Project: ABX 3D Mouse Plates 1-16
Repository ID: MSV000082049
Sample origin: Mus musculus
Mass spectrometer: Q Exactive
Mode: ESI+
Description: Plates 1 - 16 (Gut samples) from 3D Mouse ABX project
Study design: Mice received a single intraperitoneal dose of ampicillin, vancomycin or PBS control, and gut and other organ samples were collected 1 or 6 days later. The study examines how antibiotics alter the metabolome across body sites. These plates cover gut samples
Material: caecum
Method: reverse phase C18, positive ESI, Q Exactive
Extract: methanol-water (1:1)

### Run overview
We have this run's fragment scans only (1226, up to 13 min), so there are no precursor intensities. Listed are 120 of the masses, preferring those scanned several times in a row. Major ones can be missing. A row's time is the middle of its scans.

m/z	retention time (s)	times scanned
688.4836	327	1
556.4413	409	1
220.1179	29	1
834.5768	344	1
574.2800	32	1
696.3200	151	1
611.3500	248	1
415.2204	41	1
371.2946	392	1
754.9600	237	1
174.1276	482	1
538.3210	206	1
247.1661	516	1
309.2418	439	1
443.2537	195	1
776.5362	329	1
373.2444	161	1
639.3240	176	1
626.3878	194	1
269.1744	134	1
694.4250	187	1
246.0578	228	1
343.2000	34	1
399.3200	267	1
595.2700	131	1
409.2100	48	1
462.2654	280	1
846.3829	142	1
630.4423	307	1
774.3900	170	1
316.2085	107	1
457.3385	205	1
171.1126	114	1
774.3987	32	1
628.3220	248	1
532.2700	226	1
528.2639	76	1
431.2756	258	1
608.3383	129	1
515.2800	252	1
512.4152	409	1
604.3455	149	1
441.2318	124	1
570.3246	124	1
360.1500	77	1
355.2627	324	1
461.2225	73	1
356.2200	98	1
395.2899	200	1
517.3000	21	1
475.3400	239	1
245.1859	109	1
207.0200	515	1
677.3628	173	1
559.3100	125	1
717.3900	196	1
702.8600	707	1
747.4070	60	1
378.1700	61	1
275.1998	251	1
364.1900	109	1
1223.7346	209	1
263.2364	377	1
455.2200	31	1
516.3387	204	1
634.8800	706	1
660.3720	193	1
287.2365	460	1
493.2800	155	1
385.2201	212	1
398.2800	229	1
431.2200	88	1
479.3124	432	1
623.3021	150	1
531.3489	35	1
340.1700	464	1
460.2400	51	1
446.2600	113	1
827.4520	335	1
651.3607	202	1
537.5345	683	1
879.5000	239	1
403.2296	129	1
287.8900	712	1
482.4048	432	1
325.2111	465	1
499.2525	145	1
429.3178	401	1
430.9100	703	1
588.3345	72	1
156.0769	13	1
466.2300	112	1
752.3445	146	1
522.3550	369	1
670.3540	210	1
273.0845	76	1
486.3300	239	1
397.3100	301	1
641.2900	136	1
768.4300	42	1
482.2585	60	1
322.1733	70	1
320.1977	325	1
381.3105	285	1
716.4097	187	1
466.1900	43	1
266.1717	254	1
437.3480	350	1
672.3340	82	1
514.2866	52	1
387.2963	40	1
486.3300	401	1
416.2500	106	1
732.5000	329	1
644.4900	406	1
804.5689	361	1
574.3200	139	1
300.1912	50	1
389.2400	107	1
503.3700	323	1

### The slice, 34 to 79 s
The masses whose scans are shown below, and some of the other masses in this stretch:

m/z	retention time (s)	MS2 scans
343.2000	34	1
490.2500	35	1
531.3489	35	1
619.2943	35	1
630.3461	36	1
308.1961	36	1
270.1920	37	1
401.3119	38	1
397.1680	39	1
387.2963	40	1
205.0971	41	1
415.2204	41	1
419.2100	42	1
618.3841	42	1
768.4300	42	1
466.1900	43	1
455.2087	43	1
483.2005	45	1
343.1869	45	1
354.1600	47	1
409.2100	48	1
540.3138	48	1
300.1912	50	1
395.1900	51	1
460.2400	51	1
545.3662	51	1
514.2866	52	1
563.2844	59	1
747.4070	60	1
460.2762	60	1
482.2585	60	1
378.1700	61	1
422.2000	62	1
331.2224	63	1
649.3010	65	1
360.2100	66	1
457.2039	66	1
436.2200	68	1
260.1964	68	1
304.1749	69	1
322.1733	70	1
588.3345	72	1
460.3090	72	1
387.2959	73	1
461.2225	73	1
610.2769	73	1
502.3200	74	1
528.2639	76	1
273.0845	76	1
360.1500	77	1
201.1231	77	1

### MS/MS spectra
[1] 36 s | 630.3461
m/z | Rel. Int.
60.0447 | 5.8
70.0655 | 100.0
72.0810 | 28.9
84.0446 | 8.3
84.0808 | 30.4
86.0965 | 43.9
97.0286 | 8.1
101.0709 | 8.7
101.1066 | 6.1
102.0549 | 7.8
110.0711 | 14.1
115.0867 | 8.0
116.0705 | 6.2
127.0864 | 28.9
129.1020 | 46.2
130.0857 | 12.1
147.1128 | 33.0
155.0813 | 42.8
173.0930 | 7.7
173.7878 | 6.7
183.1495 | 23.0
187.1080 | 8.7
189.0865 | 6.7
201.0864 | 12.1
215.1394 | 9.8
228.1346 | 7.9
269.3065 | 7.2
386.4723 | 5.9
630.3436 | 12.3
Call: Likely formula C27H47N7O10 ([M+H]+, ion C27H48N7O10+). Class: Polypeptides.
Peaks:
  m/z 630.3436 C27H48N7O10+ precursor
  m/z 228.1346 C10H18N3O3+
  m/z 215.1394 C10H19N2O3+
  m/z 201.0864 C8H13N2O4+
  m/z 189.0865 C7H13N2O4+
  m/z 187.1080 C8H15N2O3+
  m/z 183.1495 C10H19N2O+
  m/z 173.0930 C7H13N2O3+
  m/z 155.0813 C7H11N2O2+
  m/z 147.1128 C6H15N2O2+
  m/z 130.0857 C6H12NO2+
  m/z 127.0864 C6H11N2O+
  m/z 116.0705 C5H10NO2+
  m/z 115.0867 C5H11N2O+
  m/z 110.0711 C5H8N3+
  m/z 102.0549 C4H8NO2+
  m/z 101.1066 C5H13N2+
  m/z 101.0709 C4H9N2O+
  m/z 97.0286 C5H5O2+
  m/z 86.0965 C5H12N+
  m/z 84.0808 C5H10N+
  m/z 84.0446 C4H6NO+
  m/z 72.0810 C4H10N+
  m/z 70.0655 C4H8N+
  m/z 60.0447 C2H6NO+

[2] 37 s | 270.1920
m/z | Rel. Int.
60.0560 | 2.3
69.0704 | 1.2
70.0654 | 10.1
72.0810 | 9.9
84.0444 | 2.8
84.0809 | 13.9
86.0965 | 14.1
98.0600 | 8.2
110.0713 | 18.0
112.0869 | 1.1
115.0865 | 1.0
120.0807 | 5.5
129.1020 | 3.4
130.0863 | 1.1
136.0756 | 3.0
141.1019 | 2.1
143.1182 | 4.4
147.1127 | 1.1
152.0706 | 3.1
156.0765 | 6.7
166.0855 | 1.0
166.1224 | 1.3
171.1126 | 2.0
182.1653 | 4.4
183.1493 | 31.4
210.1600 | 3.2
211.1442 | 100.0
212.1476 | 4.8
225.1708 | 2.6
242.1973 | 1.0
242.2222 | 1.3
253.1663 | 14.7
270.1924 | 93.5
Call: [M+H]+ of C12H23N5O2; a weak lead is cyclo(L-Leu-Arg), CC(C)CC1NC(=O)C(CCCNC(=N)N)NC1=O or something close to it. Class: Carboxylic acids and derivatives.
Peaks:
  m/z 270.1924 C12H24N5O2+ precursor
  m/z 253.1663 C12H21N4O2+ loss of NH3
  m/z 211.1442 C11H19N2O2+ loss of CH5N3
  m/z 183.1493 C10H19N2O+ loss of C2H5N3O
  m/z 182.1653 C10H20N3+ loss of C2H4N2O2
  m/z 156.0765 C6H10N3O2+
  m/z 143.1182 C7H15N2O+
  m/z 120.0807 C8H10N+
  m/z 110.0713 C5H8N3+
  m/z 98.0600 C5H8NO+
  m/z 86.0965 C5H12N+
  m/z 84.0809 C5H10N+
  m/z 72.0810 C4H10N+
  m/z 70.0654 C4H8N+
Structure candidates for C12H23N5O2 [M+H]+, most likely first:
  cyclo(L-Leu-Arg), CC(C)CC1NC(=O)C(CCCNC(=N)N)NC1=O 0.36
  CCC(C)C1NC(=O)C(CCCNC(=N)N)NC1=O (in silico) 0.08
  other 0.56

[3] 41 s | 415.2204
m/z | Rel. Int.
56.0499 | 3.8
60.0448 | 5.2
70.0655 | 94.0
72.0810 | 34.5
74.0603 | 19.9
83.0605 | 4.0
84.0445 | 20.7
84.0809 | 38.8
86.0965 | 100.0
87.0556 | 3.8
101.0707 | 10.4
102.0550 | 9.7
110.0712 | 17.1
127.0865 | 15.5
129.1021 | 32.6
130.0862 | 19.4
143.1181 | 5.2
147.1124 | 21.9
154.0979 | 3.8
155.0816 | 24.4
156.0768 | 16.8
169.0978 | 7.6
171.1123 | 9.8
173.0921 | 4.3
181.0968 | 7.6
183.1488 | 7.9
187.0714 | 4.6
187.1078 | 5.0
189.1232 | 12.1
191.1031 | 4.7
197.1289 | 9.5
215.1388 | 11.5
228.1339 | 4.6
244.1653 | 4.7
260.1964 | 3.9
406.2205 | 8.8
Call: Tentative composition C18H31N4O7+.
Peaks:
  m/z 244.1653 C11H22N3O3+
  m/z 228.1339 C10H18N3O3+
  m/z 215.1388 C10H19N2O3+
  m/z 197.1289 C10H17N2O2+
  m/z 191.1031 C7H15N2O4+
  m/z 189.1232 C8H17N2O3+
  m/z 187.1078 C8H15N2O3+
  m/z 187.0714 C7H11N2O4+
  m/z 183.1488 C10H19N2O+
  m/z 181.0968 C9H13N2O2+
  m/z 173.0921 C7H13N2O3+
  m/z 171.1123 C8H15N2O2+
  m/z 169.0978 C8H13N2O2+
  m/z 156.0768 C6H10N3O2+
  m/z 155.0816 C7H11N2O2+
  m/z 147.1124 C6H15N2O2+
  m/z 143.1181 C7H15N2O+
  m/z 130.0862 C6H12NO2+
  m/z 127.0865 C6H11N2O+
  m/z 110.0712 C5H8N3+
  m/z 102.0550 C4H8NO2+
  m/z 101.0707 C4H9N2O+
  m/z 86.0965 C5H12N+
  m/z 84.0809 C5H10N+
  m/z 84.0445 C4H6NO+
  m/z 83.0605 C4H7N2+
  m/z 74.0603 C3H8NO+
  m/z 72.0810 C4H10N+
  m/z 70.0655 C4H8N+
  m/z 60.0448 C2H6NO+

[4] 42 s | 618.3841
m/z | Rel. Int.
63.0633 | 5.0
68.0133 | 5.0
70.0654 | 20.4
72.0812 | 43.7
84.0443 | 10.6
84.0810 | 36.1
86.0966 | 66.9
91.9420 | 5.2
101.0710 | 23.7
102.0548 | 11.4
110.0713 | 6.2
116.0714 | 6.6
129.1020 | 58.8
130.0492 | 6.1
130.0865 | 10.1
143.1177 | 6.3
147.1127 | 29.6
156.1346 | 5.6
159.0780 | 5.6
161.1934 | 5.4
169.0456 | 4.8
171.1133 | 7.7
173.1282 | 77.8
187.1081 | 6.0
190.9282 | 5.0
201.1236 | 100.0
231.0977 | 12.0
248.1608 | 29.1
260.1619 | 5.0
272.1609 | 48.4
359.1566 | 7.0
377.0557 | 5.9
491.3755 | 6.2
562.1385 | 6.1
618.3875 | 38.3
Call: Small ions: 171.1133 C8H15N2O2+, 147.1127 C6H15N2O2+, 143.1177 C7H15N2O+, 130.0865 C6H12NO2+, 110.0713 C5H8N3+, 102.0548 C4H8NO2+, 101.0710 C4H9N2O+, 86.0966 C5H12N+, 84.0810 C5H10N+, 84.0443 C4H6NO+, 72.0812 C4H10N+, 70.0654 C4H8N+, 68.0133 C3H2NO+. Commonly read as 86.0966 (leucine or isoleucine immonium), 84.0810 (lysine or pipecolate immonium), 70.0654 (proline immonium), though other structures fit.

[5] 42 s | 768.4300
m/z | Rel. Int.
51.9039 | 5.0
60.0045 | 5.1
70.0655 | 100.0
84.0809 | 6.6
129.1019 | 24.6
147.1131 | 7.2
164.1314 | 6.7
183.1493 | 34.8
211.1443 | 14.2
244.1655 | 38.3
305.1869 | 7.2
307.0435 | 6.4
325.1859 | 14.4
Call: Small ions: 147.1131 C6H15N2O2+, 84.0809 C5H10N+, 70.0655 C4H8N+. Commonly read as 70.0655 (proline immonium), though other structures fit.

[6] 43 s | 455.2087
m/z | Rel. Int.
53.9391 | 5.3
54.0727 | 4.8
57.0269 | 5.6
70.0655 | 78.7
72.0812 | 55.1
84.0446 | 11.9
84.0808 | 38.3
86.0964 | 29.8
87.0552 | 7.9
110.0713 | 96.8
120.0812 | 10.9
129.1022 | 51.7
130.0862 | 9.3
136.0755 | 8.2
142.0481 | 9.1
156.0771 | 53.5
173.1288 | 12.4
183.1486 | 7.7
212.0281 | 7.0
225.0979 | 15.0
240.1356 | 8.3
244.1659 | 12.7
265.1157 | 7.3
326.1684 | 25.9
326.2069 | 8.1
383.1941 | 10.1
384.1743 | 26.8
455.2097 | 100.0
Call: Tentative composition C18H32N4NaO8+. Another ion of the same compound would help confirm this.
Peaks:
  m/z 455.2097 C18H32N4NaO8+ precursor
  m/z 384.1743 C15H27N3NaO7+ loss of C3H5NO
  m/z 383.1941 C17H27N4O6+
  m/z 326.2069 C16H28N3O4+
  m/z 326.1684 C13H25N3NaO5+
  m/z 265.1157 C11H18N2NaO4+
  m/z 244.1659 C11H22N3O3+
  m/z 240.1356 C14H19NNaO+
  m/z 212.0281 C5H7N3NaO5+
  m/z 183.1486 C10H19N2O+
  m/z 173.1288 C8H17N2O2+
  m/z 156.0771 C6H10N3O2+
  m/z 142.0481 C4H9NNaO3+
  m/z 136.0755 C8H10NO+
  m/z 130.0862 C6H12NO2+
  m/z 120.0812 C8H10N+
  m/z 110.0713 C5H8N3+
  m/z 87.0552 C3H7N2O+
  m/z 86.0964 C5H12N+
  m/z 84.0808 C5H10N+
  m/z 84.0446 C4H6NO+
  m/z 72.0812 C4H10N+
  m/z 70.0655 C4H8N+

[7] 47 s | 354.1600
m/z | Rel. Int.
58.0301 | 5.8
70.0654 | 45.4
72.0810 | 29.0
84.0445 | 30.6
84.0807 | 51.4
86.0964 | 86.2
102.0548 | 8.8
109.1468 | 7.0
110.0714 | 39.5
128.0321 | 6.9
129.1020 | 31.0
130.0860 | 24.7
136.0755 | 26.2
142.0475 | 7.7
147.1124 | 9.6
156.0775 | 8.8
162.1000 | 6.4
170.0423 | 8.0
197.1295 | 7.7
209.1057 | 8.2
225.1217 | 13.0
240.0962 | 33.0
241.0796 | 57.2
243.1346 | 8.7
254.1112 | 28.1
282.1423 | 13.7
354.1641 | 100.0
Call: Small ions: 147.1124 C6H15N2O2+, 136.0755 C8H10NO+, 130.0860 C6H12NO2+, 110.0714 C5H8N3+, 102.0548 C4H8NO2+, 86.0964 C5H12N+, 84.0807 C5H10N+, 84.0445 C4H6NO+, 72.0810 C4H10N+, 70.0654 C4H8N+. Commonly read as 136.0755 (tyrosine immonium), 110.0714 (histidine immonium), 86.0964 (leucine or isoleucine immonium), though other structures fit.

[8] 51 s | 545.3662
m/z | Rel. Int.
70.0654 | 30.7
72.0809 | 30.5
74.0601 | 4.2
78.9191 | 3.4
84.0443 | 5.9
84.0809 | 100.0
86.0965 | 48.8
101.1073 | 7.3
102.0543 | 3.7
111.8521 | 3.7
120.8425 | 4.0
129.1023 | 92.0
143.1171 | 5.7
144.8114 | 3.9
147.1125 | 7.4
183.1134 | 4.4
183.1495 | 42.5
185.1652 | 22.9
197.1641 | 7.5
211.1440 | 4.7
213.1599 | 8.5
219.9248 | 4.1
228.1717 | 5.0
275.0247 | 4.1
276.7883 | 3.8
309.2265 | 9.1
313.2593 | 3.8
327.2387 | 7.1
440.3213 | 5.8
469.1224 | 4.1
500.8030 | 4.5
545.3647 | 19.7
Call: Likely formula C25H48N6O7 ([M+H]+, ion C25H49N6O7+). Class: Carboxylic acids and derivatives.
Peaks:
  m/z 545.3647 C25H49N6O7+ precursor
  m/z 327.2387 C16H31N4O3+
  m/z 309.2265 C15H33O6+
  m/z 213.1599 C11H21N2O2+
  m/z 211.1440 C11H19N2O2+
  m/z 197.1641 C11H21N2O+
  m/z 185.1652 C10H21N2O+
  m/z 183.1495 C10H19N2O+
  m/z 183.1134 C9H15N2O2+
  m/z 147.1125 C6H15N2O2+
  m/z 143.1171 C7H15N2O+
  m/z 101.1073 C5H13N2+
  m/z 86.0965 C5H12N+
  m/z 84.0809 C5H10N+
  m/z 84.0443 C4H6NO+
  m/z 74.0601 C3H8NO+
  m/z 72.0809 C4H10N+
  m/z 70.0654 C4H8N+
Structure candidates for C25H48N6O7 [M+H]+, most likely first:
  CCC(C)C(NC(=O)C(NC(=O)C(NC(=O)C(N)CCCCN)C(C)C)C(C)C)C(=O)NC(CO)C(=O)O (in silico) 0.09
  CC(C)CC(NC(=O)C(NC(=O)C(NC(=O)C(N)CCCCN)C(C)C)C(C)C)C(=O)NC(CO)C(=O)O (in silico) 0.03
  other 0.88

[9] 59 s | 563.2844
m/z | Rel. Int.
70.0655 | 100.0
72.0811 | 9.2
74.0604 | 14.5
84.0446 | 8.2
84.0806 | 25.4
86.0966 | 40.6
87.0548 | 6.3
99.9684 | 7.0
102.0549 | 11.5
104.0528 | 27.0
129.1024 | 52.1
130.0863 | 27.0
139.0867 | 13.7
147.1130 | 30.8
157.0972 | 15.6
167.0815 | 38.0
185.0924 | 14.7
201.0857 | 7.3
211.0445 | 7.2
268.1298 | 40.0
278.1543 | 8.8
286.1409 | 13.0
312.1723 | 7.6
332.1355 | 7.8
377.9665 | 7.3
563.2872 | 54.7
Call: Small ions: 167.0815 C8H11N2O2+, 157.0972 C7H13N2O2+, 147.1130 C6H15N2O2+, 139.0867 C7H11N2O+, 130.0863 C6H12NO2+, 102.0549 C4H8NO2+, 87.0548 C3H7N2O+, 86.0966 C5H12N+, 84.0806 C5H10N+, 84.0446 C4H6NO+, 74.0604 C3H8NO+, 72.0811 C4H10N+, 70.0655 C4H8N+. Commonly read as 86.0966 (leucine or isoleucine immonium), 84.0806 (lysine or pipecolate immonium), 70.0655 (proline immonium), though other structures fit.

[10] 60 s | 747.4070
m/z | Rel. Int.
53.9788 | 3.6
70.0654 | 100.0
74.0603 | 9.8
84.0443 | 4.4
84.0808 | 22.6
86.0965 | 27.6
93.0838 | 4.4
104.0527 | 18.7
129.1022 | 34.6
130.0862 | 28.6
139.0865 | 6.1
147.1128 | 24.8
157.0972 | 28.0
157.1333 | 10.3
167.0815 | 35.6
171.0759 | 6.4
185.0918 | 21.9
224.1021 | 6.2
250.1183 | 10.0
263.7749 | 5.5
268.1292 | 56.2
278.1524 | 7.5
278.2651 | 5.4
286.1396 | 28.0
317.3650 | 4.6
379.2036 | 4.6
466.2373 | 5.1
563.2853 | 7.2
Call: Likely formula C32H58N8O10S ([M+H]+, ion C32H59N8O10S+). Class: Polypeptides.
Peaks:
  m/z 466.2373 C23H36N3O5S+
  m/z 286.1396 C12H20N3O5+
  m/z 268.1292 C12H18N3O4+
  m/z 250.1183 C12H16N3O3+
  m/z 171.0759 C7H11N2O3+
  m/z 157.1333 C8H17N2O+
  m/z 157.0972 C7H13N2O2+
  m/z 147.1128 C6H15N2O2+
  m/z 139.0865 C7H11N2O+
  m/z 130.0862 C6H12NO2+
  m/z 104.0527 C4H10NS+
  m/z 86.0965 C5H12N+
  m/z 84.0808 C5H10N+
  m/z 84.0443 C4H6NO+
  m/z 74.0603 C3H8NO+
  m/z 70.0654 C4H8N+

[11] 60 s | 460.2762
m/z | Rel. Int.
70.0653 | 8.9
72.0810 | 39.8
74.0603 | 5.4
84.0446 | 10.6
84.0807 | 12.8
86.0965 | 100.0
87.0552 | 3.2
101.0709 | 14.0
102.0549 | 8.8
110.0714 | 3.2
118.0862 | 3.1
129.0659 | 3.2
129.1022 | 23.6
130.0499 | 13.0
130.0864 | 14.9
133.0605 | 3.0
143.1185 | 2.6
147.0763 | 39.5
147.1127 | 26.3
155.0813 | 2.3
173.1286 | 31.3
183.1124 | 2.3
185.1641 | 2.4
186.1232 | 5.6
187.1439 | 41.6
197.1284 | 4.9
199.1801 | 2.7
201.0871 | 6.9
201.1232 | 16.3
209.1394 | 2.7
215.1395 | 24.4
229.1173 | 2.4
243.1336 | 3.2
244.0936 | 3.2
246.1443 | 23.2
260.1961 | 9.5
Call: Likely formula C20H37N5O7 ([M+H]+, ion C20H38N5O7+). This scan alone may not settle the call.
Peaks:
  m/z 260.1961 C12H26N3O3+
  m/z 246.1443 C10H20N3O4+
  m/z 215.1395 C10H19N2O3+
  m/z 201.1232 C9H17N2O3+
  m/z 201.0871 C8H13N2O4+
  m/z 197.1284 C10H17N2O2+
  m/z 187.1439 C9H19N2O2+
  m/z 186.1232 C8H16N3O2+
  m/z 173.1286 C8H17N2O2+
  m/z 147.1127 C6H15N2O2+
  m/z 147.0763 C5H11N2O3+
  m/z 130.0864 C6H12NO2+
  m/z 130.0499 C5H8NO3+
  m/z 102.0549 C4H8NO2+
  m/z 101.0709 C4H9N2O+
  m/z 86.0965 C5H12N+
  m/z 84.0807 C5H10N+
  m/z 84.0446 C4H6NO+
  m/z 74.0603 C3H8NO+
  m/z 72.0810 C4H10N+
  m/z 70.0653 C4H8N+

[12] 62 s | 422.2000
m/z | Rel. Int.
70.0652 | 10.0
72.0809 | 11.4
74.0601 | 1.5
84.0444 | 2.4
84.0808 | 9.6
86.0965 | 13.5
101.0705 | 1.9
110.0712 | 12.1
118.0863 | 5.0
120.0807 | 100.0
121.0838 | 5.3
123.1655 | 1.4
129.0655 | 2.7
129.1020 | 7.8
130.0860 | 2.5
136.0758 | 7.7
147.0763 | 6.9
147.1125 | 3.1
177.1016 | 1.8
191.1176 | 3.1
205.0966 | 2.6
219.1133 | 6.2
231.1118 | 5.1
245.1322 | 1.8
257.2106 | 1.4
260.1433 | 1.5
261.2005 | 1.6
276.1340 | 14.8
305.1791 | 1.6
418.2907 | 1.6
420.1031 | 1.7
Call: Small ions: 147.0763 C5H11N2O3+, 136.0758 C8H10NO+, 120.0807 C8H10N+, 110.0712 C5H8N3+, 86.0965 C5H12N+, 84.0808 C5H10N+, 72.0809 C4H10N+, 70.0652 C4H8N+. Commonly read as 120.0807 (phenylalanine immonium), though other structures fit.

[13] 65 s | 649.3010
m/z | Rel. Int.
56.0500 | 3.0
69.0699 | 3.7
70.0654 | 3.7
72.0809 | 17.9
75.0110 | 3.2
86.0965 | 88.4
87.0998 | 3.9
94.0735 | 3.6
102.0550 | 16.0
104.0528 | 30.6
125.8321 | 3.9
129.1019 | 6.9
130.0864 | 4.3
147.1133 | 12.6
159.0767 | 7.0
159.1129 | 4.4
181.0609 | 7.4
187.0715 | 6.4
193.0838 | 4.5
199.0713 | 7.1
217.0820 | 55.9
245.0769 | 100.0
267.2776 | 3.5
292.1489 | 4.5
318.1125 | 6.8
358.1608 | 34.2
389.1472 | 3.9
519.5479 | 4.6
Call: Likely formula C26H44N6O13 ([M+H]+, ion C26H45N6O13+).
Peaks:
  m/z 358.1608 C15H24N3O7+
  m/z 318.1125 C20H16NO3+
  m/z 245.0769 C9H13N2O6+
  m/z 217.0820 C8H13N2O5+
  m/z 199.0713 C8H11N2O4+
  m/z 193.0838 C7H9N6O+
  m/z 187.0715 C7H11N2O4+
  m/z 181.0609 C8H9N2O3+
  m/z 159.1129 C7H15N2O2+
  m/z 159.0767 C6H11N2O3+
  m/z 147.1133 C6H15N2O2+
  m/z 130.0864 C6H12NO2+
  m/z 102.0550 C4H8NO2+
  m/z 86.0965 C5H12N+
  m/z 72.0809 C4H10N+

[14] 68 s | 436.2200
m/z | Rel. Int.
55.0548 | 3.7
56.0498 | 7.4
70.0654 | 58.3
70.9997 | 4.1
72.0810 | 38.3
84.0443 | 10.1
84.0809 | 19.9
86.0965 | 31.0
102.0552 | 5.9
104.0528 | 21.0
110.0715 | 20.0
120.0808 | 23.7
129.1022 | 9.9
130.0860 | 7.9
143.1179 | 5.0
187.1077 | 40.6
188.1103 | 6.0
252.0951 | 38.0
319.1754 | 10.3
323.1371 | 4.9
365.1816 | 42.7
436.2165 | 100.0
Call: Small ions: 143.1179 C7H15N2O+, 130.0860 C6H12NO2+, 120.0808 C8H10N+, 110.0715 C5H8N3+, 102.0552 C4H8NO2+, 86.0965 C5H12N+, 84.0809 C5H10N+, 84.0443 C4H6NO+, 72.0810 C4H10N+, 70.0654 C4H8N+, 56.0498 C3H6N+, 55.0548 C4H7+. Commonly read as 120.0808 (phenylalanine immonium), 110.0715 (histidine immonium), 86.0965 (leucine or isoleucine immonium), though other structures fit.

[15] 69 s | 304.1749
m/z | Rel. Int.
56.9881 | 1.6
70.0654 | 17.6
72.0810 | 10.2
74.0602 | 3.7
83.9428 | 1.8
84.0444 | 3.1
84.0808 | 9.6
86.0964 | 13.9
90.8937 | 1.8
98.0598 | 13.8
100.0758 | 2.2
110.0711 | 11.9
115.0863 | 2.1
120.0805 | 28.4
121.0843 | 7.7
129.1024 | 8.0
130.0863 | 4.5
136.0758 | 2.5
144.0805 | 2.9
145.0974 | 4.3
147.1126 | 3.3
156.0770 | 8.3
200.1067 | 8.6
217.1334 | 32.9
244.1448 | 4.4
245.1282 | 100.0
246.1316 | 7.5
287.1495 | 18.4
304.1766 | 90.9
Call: [M+H]+ of C15H21N5O2; probably N=C(N)NCCCC1NC(=O)C(Cc2ccccc2)NC1=O or a near isomer.
Peaks:
  m/z 304.1766 C15H22N5O2+ precursor
  m/z 287.1495 C15H19N4O2+ loss of NH3
  m/z 245.1282 C14H17N2O2+ loss of CH5N3
  m/z 244.1448 C14H18N3O+ loss of CH4N2O
  m/z 217.1334 C13H17N2O+ loss of C2H5N3O
  m/z 200.1067 C13H14NO+
  m/z 156.0770 C6H10N3O2+
  m/z 145.0974 C6H13N2O2+
  m/z 130.0863 C6H12NO2+
  m/z 120.0805 C8H10N+
  m/z 110.0711 C5H8N3+
  m/z 98.0598 C5H8NO+
  m/z 86.0964 C5H12N+
  m/z 84.0808 C5H10N+
  m/z 72.0810 C4H10N+
  m/z 70.0654 C4H8N+

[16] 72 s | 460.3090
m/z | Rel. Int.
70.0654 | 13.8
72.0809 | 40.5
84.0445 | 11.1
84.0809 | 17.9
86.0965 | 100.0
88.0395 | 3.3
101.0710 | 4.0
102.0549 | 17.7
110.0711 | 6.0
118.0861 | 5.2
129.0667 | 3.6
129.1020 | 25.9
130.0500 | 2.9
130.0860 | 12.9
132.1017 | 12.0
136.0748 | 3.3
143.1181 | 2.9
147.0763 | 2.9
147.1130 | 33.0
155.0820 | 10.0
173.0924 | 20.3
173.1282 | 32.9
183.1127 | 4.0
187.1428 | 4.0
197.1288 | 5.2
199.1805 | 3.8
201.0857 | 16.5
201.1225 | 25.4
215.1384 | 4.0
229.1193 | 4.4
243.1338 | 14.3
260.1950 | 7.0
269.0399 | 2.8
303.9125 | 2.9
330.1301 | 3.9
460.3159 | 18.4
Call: Small ions: 173.0924 C7H13N2O3+, 155.0820 C7H11N2O2+, 147.1130 C6H15N2O2+, 132.1017 C6H14NO2+, 130.0860 C6H12NO2+, 118.0861 C5H12NO2+, 110.0711 C5H8N3+, 102.0549 C4H8NO2+, 86.0965 C5H12N+, 84.0809 C5H10N+, 84.0445 C4H6NO+, 72.0809 C4H10N+, 70.0654 C4H8N+. Commonly read as 86.0965 (leucine or isoleucine immonium), 84.0809 (lysine or pipecolate immonium), though other structures fit.

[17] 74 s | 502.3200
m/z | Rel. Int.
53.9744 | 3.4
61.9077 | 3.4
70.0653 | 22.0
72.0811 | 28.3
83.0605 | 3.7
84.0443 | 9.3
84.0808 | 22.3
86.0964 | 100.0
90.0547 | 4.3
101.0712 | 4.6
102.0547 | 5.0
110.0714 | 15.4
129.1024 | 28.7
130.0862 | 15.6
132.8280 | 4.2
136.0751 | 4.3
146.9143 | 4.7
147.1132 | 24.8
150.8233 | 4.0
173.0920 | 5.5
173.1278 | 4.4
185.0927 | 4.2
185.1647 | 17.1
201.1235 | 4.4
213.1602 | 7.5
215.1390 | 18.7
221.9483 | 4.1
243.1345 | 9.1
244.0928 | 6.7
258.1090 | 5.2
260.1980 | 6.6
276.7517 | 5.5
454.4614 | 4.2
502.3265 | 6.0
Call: Small ions: 173.0920 C7H13N2O3+, 147.1132 C6H15N2O2+, 130.0862 C6H12NO2+, 110.0714 C5H8N3+, 102.0547 C4H8NO2+, 86.0964 C5H12N+, 84.0808 C5H10N+, 84.0443 C4H6NO+, 72.0811 C4H10N+, 70.0653 C4H8N+. Commonly read as 110.0714 (histidine immonium), 86.0964 (leucine or isoleucine immonium), 84.0808 (lysine or pipecolate immonium), though other structures fit.

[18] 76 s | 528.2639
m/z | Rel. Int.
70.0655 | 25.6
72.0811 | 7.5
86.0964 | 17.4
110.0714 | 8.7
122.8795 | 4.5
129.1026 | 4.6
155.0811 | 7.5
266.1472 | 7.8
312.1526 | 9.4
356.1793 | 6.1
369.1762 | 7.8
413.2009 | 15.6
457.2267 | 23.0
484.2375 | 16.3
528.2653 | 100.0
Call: Small ions: 110.0714 C5H8N3+, 86.0964 C5H12N+, 72.0811 C4H10N+, 70.0655 C4H8N+. Commonly read as 110.0714 (histidine immonium), 86.0964 (leucine or isoleucine immonium), 70.0655 (proline immonium), though other structures fit.

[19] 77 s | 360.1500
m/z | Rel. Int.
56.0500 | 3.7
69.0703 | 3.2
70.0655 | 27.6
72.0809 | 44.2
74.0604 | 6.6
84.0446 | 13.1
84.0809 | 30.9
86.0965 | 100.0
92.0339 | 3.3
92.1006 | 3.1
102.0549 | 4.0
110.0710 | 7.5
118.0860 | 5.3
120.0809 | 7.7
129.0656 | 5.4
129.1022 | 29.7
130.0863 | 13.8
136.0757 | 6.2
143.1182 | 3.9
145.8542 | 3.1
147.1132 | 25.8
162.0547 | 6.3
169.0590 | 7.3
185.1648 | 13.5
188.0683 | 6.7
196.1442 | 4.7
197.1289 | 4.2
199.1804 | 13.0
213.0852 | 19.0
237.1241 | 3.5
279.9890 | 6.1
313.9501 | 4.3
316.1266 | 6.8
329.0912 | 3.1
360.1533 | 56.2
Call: Small ions: 147.1132 C6H15N2O2+, 136.0757 C8H10NO+, 130.0863 C6H12NO2+, 129.0656 C5H9N2O2+, 120.0809 C8H10N+, 118.0860 C5H12NO2+, 110.0710 C5H8N3+, 86.0965 C5H12N+, 84.0809 C5H10N+, 84.0446 C4H6NO+, 74.0604 C3H8NO+, 72.0809 C4H10N+, 70.0655 C4H8N+. Commonly read as 86.0965 (leucine or isoleucine immonium), 84.0809 (lysine or pipecolate immonium), 70.0655 (proline immonium), though other structures fit. Candidate ion formulas, none certain: C15H27N3O3PS+, score 0.13.

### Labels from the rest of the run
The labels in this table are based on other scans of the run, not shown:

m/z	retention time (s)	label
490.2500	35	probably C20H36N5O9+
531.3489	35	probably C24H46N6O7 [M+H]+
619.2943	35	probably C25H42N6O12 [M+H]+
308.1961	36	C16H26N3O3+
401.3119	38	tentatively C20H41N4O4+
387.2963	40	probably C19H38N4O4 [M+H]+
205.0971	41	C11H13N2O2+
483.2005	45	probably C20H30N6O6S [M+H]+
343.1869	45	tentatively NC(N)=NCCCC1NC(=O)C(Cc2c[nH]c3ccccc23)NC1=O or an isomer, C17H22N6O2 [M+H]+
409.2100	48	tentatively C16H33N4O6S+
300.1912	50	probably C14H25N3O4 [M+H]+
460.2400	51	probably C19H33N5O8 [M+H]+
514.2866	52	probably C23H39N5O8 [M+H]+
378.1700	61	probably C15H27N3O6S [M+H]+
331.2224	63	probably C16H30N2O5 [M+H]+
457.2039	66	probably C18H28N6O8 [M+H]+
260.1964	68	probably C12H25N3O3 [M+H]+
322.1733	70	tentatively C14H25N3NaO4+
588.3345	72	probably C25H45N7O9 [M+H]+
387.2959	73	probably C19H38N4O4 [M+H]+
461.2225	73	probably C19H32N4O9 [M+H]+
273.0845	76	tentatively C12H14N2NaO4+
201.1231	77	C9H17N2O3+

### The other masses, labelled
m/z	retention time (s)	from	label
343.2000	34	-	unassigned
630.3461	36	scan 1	probably C27H47N7O10 [M+H]+
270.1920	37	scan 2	tentatively cyclo(L-Leu-Arg) or an isomer, C12H23N5O2 [M+H]+
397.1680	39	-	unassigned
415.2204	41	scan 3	tentatively C18H31N4O7+
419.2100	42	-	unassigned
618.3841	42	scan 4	unassigned
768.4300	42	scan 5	unassigned
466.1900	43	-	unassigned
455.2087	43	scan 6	tentatively C18H32N4NaO8+
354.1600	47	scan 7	unassigned
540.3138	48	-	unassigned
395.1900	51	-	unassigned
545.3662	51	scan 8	probably C25H48N6O7 [M+H]+
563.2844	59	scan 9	unassigned
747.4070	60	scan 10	probably C32H58N8O10S [M+H]+
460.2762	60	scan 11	probably C20H37N5O7 [M+H]+
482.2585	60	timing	probably [M+Na]+ of the molecule that gives 460.2762 (C20H37N5O7)
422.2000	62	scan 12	unassigned
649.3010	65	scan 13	probably C26H44N6O13 [M+H]+
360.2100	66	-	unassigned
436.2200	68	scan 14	unassigned
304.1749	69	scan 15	likely N=C(N)NCCCC1NC(=O)C(Cc2ccccc2)NC1=O or an isomer, C15H21N5O2 [M+H]+
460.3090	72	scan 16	unassigned
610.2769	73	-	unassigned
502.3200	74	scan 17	unassigned
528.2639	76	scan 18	unassigned
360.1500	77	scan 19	unassigned

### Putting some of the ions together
- At 60 s, 2 masses probably come from one molecule, C20H37N5O7: 460.2762 [M+H]+ and 482.2585 [M+Na]+.